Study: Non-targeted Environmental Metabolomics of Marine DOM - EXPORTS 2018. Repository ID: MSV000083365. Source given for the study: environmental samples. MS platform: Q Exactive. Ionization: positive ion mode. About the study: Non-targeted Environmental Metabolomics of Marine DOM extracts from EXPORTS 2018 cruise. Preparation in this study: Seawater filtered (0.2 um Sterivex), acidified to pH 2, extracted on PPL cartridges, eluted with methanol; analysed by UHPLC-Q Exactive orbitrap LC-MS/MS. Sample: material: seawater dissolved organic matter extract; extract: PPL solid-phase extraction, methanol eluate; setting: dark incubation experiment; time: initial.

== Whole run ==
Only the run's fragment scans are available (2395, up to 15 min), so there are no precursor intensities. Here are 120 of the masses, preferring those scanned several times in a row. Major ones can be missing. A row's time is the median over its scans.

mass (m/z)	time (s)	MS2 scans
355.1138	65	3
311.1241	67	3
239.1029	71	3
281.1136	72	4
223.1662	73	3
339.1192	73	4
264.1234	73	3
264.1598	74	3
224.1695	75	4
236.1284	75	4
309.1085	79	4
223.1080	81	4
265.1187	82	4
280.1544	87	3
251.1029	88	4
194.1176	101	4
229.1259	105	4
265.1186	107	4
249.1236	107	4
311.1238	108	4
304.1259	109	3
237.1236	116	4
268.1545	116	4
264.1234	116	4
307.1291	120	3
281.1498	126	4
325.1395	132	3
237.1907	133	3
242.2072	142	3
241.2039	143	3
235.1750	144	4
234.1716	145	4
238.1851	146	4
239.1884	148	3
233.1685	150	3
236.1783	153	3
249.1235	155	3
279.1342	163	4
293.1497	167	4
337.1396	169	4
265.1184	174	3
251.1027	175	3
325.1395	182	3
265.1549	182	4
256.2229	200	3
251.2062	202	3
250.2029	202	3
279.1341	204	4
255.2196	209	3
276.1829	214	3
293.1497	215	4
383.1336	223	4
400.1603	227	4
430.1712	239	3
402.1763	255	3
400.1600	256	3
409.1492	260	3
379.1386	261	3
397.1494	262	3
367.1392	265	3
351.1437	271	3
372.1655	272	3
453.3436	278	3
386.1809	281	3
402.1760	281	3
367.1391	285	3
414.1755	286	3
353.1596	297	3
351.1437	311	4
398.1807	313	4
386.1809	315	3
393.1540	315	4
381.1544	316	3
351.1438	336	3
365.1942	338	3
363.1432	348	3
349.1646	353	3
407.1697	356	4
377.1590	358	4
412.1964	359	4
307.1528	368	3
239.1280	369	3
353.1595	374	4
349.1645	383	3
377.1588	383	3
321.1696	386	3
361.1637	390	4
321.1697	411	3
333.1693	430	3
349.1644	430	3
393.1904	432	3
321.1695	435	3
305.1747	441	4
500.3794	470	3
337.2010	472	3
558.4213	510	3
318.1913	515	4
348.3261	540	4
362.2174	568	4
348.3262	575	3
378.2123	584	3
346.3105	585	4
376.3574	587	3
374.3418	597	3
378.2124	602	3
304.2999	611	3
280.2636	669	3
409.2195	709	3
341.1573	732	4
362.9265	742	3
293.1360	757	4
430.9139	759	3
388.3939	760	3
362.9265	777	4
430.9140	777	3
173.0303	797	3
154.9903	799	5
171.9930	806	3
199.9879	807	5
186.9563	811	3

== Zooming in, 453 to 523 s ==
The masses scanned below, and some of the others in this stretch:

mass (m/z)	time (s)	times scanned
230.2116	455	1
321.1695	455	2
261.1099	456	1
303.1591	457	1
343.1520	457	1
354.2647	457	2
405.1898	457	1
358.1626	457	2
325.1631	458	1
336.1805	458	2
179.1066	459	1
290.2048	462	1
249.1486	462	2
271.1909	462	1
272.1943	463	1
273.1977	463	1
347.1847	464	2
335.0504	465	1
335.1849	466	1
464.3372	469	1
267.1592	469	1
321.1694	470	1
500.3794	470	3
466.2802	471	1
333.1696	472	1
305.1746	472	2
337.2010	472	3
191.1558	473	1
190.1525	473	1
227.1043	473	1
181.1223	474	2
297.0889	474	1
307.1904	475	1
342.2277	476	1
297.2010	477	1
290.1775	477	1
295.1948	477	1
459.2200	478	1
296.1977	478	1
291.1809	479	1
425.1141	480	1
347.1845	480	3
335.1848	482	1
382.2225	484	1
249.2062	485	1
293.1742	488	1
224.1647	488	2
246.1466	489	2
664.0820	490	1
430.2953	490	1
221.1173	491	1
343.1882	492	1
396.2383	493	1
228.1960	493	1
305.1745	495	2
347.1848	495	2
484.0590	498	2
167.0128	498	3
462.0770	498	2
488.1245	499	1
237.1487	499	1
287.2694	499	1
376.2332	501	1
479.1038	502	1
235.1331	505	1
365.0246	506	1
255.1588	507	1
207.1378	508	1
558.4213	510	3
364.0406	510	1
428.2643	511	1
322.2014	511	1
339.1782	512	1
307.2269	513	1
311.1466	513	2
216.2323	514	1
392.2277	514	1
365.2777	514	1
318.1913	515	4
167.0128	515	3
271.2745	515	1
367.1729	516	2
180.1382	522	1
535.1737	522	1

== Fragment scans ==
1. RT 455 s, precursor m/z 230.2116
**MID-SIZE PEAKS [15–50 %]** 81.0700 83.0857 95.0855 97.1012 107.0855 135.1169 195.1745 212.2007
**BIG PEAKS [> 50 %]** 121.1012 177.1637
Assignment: Composition C13H28NO2+; not identified further. (p = 0.99).
Fragment ions:
- 212.2007 C13H26NO+
- 195.1745 C13H23O+
- 177.1637 C13H21+
- 135.1169 C10H15+
- 121.1012 C9H13+
- 107.0855 C8H11+
- 97.1012 C7H13+
- 95.0855 C7H11+
- 83.0857 C6H11+
- 81.0700 C6H9+

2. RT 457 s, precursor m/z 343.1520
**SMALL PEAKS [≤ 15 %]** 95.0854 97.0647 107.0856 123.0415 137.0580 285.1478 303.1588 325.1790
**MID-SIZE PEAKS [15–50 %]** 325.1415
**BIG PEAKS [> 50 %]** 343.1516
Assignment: Ion C18H24NaO5+, likely [M+Na]+ of C18H24O5; structure open. (p = 0.90).
Fragment ions:
- 343.1516 precursor
- 325.1415 C18H22NaO4+
- 303.1588 C18H23O4+
- 285.1478 C18H21O3+
- 137.0580 C6H10NaO2+
- 123.0415 C5H8NaO2+
- 107.0856 C8H11+
- 97.0647 C6H9O+
- 95.0854 C7H11+

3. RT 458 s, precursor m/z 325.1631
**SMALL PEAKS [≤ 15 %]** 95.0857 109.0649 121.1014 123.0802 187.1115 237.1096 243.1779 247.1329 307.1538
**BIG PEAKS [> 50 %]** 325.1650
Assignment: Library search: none. No formula scored well. By mass alone: 121.1014 C9H13+, 109.0649 C7H9O+, 95.0857 C7H11+.

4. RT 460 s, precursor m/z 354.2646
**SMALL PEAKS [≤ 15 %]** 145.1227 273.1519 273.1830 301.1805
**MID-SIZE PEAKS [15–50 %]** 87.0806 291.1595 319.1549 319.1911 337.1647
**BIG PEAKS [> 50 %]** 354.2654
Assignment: Best ion formula, uncertain: C20H36NO4+.

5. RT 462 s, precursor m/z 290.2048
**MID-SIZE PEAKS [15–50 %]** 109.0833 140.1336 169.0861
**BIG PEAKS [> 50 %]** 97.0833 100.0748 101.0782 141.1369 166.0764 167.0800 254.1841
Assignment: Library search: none. No formula scored well. Mass differences fit 2 H2O to 254.1841.

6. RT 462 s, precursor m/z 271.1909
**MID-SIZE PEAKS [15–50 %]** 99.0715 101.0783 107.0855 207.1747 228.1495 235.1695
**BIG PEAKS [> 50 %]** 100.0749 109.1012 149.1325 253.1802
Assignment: Composition C15H27O4+; not identified further. (p = 0.95).
Fragment ions:
- 253.1802 C15H25O3+
- 235.1695 C15H23O2+
- 207.1747 C14H23O+
- 149.1325 C11H17+
- 109.1012 C8H13+
- 107.0855 C8H11+

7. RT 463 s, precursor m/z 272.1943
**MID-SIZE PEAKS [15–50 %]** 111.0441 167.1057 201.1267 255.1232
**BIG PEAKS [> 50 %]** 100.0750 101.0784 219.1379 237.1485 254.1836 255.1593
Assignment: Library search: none. No formula scored well. Mass differences fit H2O to 254.1836.

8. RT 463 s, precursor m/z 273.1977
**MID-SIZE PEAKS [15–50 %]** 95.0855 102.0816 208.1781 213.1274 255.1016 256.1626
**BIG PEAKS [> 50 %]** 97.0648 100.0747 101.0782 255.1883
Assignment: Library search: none. No formula scored well. Mass differences fit H2O to 255.1883. By mass alone: 97.0648 C6H9O+, 95.0855 C7H11+.

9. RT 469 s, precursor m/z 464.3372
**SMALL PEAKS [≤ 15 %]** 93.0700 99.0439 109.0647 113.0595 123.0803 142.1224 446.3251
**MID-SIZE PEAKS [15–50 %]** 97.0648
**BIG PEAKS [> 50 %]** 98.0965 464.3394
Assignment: Composition C27H46NO5+; not identified further. (p = 0.99).
Fragment ions:
- 464.3394 precursor
- 142.1224 C8H16NO+
- 113.0595 C6H9O2+
- 109.0647 C7H9O+
- 99.0439 C5H7O2+
- 98.0965 C6H12N+
- 97.0648 C6H9O+
- 93.0700 C7H9+

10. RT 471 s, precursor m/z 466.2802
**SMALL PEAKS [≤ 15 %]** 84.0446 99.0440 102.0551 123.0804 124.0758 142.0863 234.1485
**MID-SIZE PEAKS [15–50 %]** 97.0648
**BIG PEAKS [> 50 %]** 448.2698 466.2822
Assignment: Composition C25H40NO7+; not identified further. (p = 1.00).
Fragment ions:
- 466.2822 precursor
- 448.2698 C25H38NO6+
- 234.1485 C14H20NO2+
- 142.0863 C7H12NO2+
- 124.0758 C7H10NO+
- 102.0551 C4H8NO2+
- 99.0440 C5H7O2+
- 97.0648 C6H9O+
- 84.0446 C4H6NO+

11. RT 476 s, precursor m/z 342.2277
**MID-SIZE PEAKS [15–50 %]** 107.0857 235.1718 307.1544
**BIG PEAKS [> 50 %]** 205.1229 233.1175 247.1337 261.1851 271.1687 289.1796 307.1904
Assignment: Ion C18H32NO5+, likely [M+NH4]+ of C18H28O5; structure open. (p = 0.98).
Fragment ions:
- 307.1904 C18H27O4+
- 289.1796 C18H25O3+
- 271.1687 C18H23O2+
- 261.1851 C17H25O2+
- 247.1337 C15H19O3+
- 107.0857 C8H11+

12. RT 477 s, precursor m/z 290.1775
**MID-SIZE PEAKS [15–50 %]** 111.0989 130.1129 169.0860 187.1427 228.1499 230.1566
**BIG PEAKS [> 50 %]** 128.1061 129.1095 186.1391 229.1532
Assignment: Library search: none. No formula scored well. Mass differences fit C2H4O2 to 230.1566.

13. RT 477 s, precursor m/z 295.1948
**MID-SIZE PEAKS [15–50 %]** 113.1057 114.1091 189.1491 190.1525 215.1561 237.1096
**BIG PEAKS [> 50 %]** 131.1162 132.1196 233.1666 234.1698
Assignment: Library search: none. No formula scored well.

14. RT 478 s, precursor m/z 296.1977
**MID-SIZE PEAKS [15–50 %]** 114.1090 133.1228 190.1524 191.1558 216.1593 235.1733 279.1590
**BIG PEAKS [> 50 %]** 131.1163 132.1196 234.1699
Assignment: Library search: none. No formula scored well.

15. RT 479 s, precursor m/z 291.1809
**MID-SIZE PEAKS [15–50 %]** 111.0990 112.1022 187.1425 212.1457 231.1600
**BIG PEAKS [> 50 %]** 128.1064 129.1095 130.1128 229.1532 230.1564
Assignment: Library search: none. No formula scored well.

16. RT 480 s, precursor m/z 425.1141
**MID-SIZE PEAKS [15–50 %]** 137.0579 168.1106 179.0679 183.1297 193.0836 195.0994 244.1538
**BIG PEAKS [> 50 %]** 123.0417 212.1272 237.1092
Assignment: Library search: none. No formula scored well.

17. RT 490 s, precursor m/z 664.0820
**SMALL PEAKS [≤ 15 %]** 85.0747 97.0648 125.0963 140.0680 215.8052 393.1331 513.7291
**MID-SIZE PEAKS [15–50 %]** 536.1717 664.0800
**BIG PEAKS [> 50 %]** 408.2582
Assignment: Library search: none. No formula scored well. By mass alone: 125.0963 C8H13O+, 97.0648 C6H9O+.

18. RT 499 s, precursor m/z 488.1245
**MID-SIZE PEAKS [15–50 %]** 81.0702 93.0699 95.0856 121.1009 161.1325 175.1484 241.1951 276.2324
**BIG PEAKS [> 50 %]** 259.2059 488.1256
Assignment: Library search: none. No formula scored well. By mass alone: 161.1325 C12H17+, 121.1009 C9H13+, 95.0856 C7H11+, 93.0699 C7H9+, 81.0702 C6H9+.

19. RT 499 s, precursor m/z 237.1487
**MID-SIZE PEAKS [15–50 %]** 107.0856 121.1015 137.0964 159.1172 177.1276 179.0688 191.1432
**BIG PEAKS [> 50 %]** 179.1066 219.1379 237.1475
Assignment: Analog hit: Dihydroartemisinin | CC1CCC2C(C)C(O)OC3OC4(C)CCC1C32OO4 | [M+H-2H2O]+ | delta -12.0000 | -C. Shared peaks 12, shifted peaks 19. Ion formula C14H21O3+. The scaffold is a hypothesis.
Fragment ions:
- 237.1475 precursor
- 219.1379 C14H19O2+
- 191.1432 C13H19O+
- 179.1066 C11H15O2+
- 177.1276 C12H17O+
- 159.1172 C12H15+
- 137.0964 C9H13O+
- 121.1015 C9H13+
- 107.0856 C8H11+

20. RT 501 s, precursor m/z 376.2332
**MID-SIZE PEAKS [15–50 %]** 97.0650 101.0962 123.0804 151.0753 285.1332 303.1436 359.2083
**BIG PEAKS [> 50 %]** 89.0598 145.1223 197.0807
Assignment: Ion C18H34NO7+, likely [M+NH4]+ of C18H30O7; structure open. (p = 0.97).
Fragment ions:
- 303.1436 C14H23O7+
- 197.0807 C10H13O4+
- 151.0753 C9H11O2+
- 145.1223 C8H17O2+
- 101.0962 C6H13O+
- 97.0650 C6H9O+
- 89.0598 C4H9O2+

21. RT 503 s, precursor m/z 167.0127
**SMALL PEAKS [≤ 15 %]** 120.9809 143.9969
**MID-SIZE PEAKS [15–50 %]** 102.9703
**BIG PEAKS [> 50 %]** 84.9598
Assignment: Likely inorganic or metal-containing ion. (p = 0.80)

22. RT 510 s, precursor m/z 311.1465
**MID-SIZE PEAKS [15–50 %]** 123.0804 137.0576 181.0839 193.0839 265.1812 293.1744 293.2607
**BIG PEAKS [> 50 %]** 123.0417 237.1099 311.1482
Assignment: Best ion formula, uncertain: C14H24NaO6+. (p = 0.81).
Fragment ions:
- 311.1482 precursor
- 237.1099 C11H18NaO4+
- 193.0839 C9H14NaO3+
- 181.0839 C8H14NaO3+
- 137.0576 C6H10NaO2+
- 123.0417 C5H8NaO2+

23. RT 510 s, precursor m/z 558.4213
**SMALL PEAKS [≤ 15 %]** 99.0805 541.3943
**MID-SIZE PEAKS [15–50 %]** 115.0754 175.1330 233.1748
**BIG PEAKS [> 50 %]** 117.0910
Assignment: [M+NH4]+ of C27H56O10; best candidate, uncertain: PPG (9), CC(O)COC(C)COC(C)COC(C)COC(C)COC(C)COC(C)COC(C)COC(C)CO. (p = 0.67). Likely class: Organooxygen compounds.
Candidates for C27H56O10 [M+NH4]+, with the chance of each:
- PPG (9), CC(O)COC(C)COC(C)COC(C)COC(C)COC(C)COC(C)COC(C)COC(C)CO (67%)
- other (33%)
Fragment ions:
- 541.3943 C27H57O10+
- 233.1748 C12H25O4+
- 175.1330 C9H19O3+
- 117.0910 C6H13O2+
- 115.0754 C6H11O2+
- 99.0805 C6H11O+

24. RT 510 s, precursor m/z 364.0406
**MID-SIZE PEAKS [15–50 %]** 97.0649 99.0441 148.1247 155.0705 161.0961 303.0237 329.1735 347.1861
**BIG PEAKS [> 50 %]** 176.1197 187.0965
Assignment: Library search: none. No formula scored well. By mass alone: 155.0705 C8H11O3+, 99.0441 C5H7O2+, 97.0649 C6H9O+.

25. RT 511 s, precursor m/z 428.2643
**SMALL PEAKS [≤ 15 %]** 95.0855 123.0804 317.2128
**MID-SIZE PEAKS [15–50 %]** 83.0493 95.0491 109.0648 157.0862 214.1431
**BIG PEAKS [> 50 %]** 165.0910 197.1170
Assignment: Ion C22H38NO7+, likely [M+H]+ of C22H37NO7; structure open. (p = 0.89).
Fragment ions:
- 214.1431 C11H20NO3+
- 197.1170 C11H17O3+
- 165.0910 C10H13O2+
- 157.0862 C8H13O3+
- 109.0648 C7H9O+
- 95.0855 C7H11+
- 95.0491 C6H7O+
- 83.0493 C5H7O+

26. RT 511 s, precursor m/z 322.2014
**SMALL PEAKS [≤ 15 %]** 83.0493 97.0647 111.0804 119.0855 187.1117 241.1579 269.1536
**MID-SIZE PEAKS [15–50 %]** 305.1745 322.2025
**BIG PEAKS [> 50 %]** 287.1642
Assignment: Ion C18H28NO4+, likely [M+NH4]+ of C18H24O4; structure open. (p = 0.97).
Candidates for C18H24O4 [M+NH4]+, with the chance of each:
- CC1=CC(=O)C(C)(CCC(=O)O)C2C3CC4CC12CC4(C)O3 (14%)
- CC(C=CC1(O)C(C)=C(C2CC2)C(=O)CC1(C)C)=CC(=O)O (13%)
- C=CCC1=C(C)C(O)(C=CC(C)=CC(=O)O)C(C)(C)CC1=O (6%)
- CC12CCC34CC3(CC(=O)O)C(=O)CCC4C1(C)CCC2=O (6%)
- other (61%)
Fragment ions:
- 322.2025 precursor
- 305.1745 C18H25O4+
- 287.1642 C18H23O3+
- 269.1536 C18H21O2+
- 241.1579 C17H21O+
- 187.1117 C13H15O+
- 119.0855 C9H11+
- 111.0804 C7H11O+
- 97.0647 C6H9O+
- 83.0493 C5H7O+

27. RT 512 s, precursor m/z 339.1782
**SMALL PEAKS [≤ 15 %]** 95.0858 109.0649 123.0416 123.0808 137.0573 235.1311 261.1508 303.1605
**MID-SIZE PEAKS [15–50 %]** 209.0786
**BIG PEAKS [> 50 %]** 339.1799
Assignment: Ion C16H28NaO6+, likely [M+Na]+ of C16H28O6; structure open. A better scan would help confirm this. (p = 0.86).
Fragment ions:
- 339.1799 precursor
- 235.1311 C12H20NaO3+
- 209.0786 C9H14NaO4+
- 137.0573 C6H10NaO2+
- 123.0416 C5H8NaO2+
- 109.0649 C7H9O+
- 95.0858 C7H11+

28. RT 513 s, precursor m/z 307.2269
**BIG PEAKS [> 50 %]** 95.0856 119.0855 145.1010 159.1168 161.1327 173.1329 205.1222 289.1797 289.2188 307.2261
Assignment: Composition C19H31O3+; not identified further. (p = 1.00).
Fragment ions:
- 307.2261 precursor
- 205.1222 C13H17O2+
- 173.1329 C13H17+
- 161.1327 C12H17+
- 159.1168 C12H15+
- 145.1010 C11H13+
- 119.0855 C9H11+
- 95.0856 C7H11+

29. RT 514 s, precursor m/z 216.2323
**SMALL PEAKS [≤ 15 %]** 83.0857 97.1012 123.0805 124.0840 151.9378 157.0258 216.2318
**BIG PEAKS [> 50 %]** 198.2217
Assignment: Tentatively the lipid SPB 13:0;O (C13H29NO, [M+H]+). (p = 0.58).
Fragment ions:
- 216.2318 precursor
- 198.2217 C13H28N+
- 97.1012 C7H13+
- 83.0857 C6H11+

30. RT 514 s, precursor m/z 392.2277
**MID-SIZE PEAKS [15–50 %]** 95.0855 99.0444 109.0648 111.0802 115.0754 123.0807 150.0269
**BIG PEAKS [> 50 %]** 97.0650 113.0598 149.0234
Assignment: Best ion formula, uncertain: C18H34NO8+. (p = 0.57).
Fragment ions:
- 149.0234 C8H5O3+
- 115.0754 C6H11O2+
- 113.0598 C6H9O2+
- 111.0802 C7H11O+
- 109.0648 C7H9O+
- 99.0444 C5H7O2+
- 97.0650 C6H9O+
- 95.0855 C7H11+

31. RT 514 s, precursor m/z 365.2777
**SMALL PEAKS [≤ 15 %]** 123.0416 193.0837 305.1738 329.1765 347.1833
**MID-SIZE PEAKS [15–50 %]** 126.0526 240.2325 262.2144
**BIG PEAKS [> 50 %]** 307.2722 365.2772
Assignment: [M+Na]+ of C19H38N2O3; probably Lauramidopropyl betaine, CCCCCCCCCCCC(=O)NCCC[N+](C)(C)CC(=O)[O-] or a near isomer. (p = 0.87). Likely class: Carboxylic acids and derivatives.
Fragment ions:
- 365.2772 precursor
- 307.2722 C17H36N2NaO+
- 262.2144 C15H29NNaO+
- 240.2325 C15H30NO+
- 193.0837 C9H14NaO3+
- 126.0526 C4H9NNaO2+
- 123.0416 C5H8NaO2+

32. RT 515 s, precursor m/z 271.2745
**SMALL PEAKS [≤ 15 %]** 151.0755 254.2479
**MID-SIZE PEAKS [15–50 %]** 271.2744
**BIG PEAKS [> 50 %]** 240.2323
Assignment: Tentatively N-[3-(methylamino)propyl]dodecanamide, CCCCCCCCCCCC(=O)NCCCNC or a related isomer (C16H34N2O, [M+H]+). (p = 0.66).
Fragment ions:
- 271.2744 precursor
- 254.2479 C16H32NO+
- 240.2323 C15H30NO+

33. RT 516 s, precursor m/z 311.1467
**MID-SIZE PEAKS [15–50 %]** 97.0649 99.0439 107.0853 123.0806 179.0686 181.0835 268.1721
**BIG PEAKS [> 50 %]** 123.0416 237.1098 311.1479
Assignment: Best ion formula, uncertain: C14H24NaO6+. (p = 0.81).
Fragment ions:
- 311.1479 precursor
- 237.1098 C11H18NaO4+
- 181.0835 C8H14NaO3+
- 179.0686 C8H12NaO3+
- 123.0416 C5H8NaO2+
- 107.0853 C8H11+
- 99.0439 C5H7O2+
- 97.0649 C6H9O+

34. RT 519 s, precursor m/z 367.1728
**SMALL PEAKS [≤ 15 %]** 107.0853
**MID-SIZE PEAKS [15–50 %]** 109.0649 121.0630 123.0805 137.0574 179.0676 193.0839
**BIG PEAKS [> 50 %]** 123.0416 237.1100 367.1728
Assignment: Best ion formula, uncertain: C17H28NaO7+. (p = 0.76).
Fragment ions:
- 367.1728 precursor
- 237.1100 C11H18NaO4+
- 193.0839 C9H14NaO3+
- 179.0676 C8H12NaO3+
- 137.0574 C6H10NaO2+
- 123.0416 C5H8NaO2+
- 121.0630 C6H10NaO+
- 109.0649 C7H9O+
- 107.0853 C8H11+

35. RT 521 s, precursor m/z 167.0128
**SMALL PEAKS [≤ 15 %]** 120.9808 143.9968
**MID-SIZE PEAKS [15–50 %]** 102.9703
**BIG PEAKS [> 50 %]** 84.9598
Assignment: Likely inorganic or metal-containing ion. (p = 0.80)

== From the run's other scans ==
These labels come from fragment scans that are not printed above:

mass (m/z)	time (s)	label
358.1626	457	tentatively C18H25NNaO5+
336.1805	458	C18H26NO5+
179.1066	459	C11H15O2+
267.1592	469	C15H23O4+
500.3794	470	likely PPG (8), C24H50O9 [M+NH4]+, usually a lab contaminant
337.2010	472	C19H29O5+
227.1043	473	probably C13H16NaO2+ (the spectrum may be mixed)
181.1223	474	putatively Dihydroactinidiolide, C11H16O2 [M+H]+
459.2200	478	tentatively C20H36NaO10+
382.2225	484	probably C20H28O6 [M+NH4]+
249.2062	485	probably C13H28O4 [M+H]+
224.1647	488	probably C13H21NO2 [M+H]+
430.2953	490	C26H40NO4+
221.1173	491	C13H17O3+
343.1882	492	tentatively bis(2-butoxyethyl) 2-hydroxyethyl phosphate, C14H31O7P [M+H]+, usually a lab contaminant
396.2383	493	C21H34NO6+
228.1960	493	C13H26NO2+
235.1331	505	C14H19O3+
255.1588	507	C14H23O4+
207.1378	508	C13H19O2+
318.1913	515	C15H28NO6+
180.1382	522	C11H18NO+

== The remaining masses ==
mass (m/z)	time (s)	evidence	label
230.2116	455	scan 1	C13H28NO2+
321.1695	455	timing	probably [M+H]+ of the molecule that gives 343.1520 (C18H24O5)
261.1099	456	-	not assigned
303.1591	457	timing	probably [M+H-H2O]+ of the molecule that gives 343.1520 (C18H24O5)
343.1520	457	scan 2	probably C18H24O5 [M+Na]+
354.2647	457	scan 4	tentatively C20H36NO4+
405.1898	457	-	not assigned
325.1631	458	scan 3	not assigned
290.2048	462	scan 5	not assigned
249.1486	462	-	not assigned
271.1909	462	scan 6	C15H27O4+
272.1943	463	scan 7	not assigned
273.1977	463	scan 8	not assigned
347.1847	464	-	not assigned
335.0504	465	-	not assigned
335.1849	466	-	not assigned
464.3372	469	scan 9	C27H46NO5+
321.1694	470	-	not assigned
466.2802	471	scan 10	C25H40NO7+
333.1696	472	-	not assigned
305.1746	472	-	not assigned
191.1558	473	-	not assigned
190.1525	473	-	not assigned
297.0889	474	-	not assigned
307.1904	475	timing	probably [M+H-H2O]+ of the molecule that gives 342.2277 (C18H28O5)
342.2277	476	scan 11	probably C18H28O5 [M+NH4]+
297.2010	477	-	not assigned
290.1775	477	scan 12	not assigned
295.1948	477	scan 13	not assigned
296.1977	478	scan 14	not assigned
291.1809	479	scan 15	not assigned
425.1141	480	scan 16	not assigned
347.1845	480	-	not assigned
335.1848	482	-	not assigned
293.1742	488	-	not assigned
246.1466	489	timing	probably [M+Na]+ of the molecule that gives 224.1647 (C13H21NO2)
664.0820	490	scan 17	not assigned
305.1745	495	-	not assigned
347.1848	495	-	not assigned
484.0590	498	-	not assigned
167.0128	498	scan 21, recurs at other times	probably an inorganic or metal-containing ion (perhaps background, or a peak's tail)
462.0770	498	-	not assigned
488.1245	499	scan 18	not assigned
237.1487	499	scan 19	C14H21O3+
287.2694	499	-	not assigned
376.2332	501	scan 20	probably C18H30O7 [M+NH4]+
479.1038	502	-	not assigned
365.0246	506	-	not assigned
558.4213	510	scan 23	tentatively PPG (9), C27H56O10 [M+NH4]+, usually a lab contaminant
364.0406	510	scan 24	not assigned
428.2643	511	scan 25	probably C22H37NO7 [M+H]+
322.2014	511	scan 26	probably C18H24O4 [M+NH4]+
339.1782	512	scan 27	probably C16H28O6 [M+Na]+
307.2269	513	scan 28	C19H31O3+
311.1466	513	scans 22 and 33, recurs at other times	tentatively C14H24NaO6+ (perhaps background, or a peak's tail)
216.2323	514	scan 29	tentatively SPB 13:0;O, C13H29NO [M+H]+
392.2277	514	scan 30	tentatively C18H34NO8+
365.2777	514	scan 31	likely Lauramidopropyl betaine or an isomer, C19H38N2O3 [M+Na]+, usually a lab contaminant
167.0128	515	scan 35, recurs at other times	probably an inorganic or metal-containing ion (perhaps background, or a peak's tail)
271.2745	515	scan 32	tentatively N-[3-(methylamino)propyl]dodecanamide or an isomer, C16H34N2O [M+H]+, usually a lab contaminant
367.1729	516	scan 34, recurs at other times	tentatively C17H28NaO7+ (perhaps background, or a peak's tail)
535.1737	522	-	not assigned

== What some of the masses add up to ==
- At 457 s, 3 masses probably come from one molecule, C18H24O5: 343.1520 [M+Na]+, 321.1695 [M+H]+ and 303.1591 [M+H-H2O]+.
- At 476 s, 2 masses probably come from one molecule, C18H28O5: 342.2277 [M+NH4]+ and 307.1904 [M+H-H2O]+.
- At 488 s, 2 masses probably come from one molecule, C13H21NO2: 224.1647 [M+H]+ and 246.1466 [M+Na]+.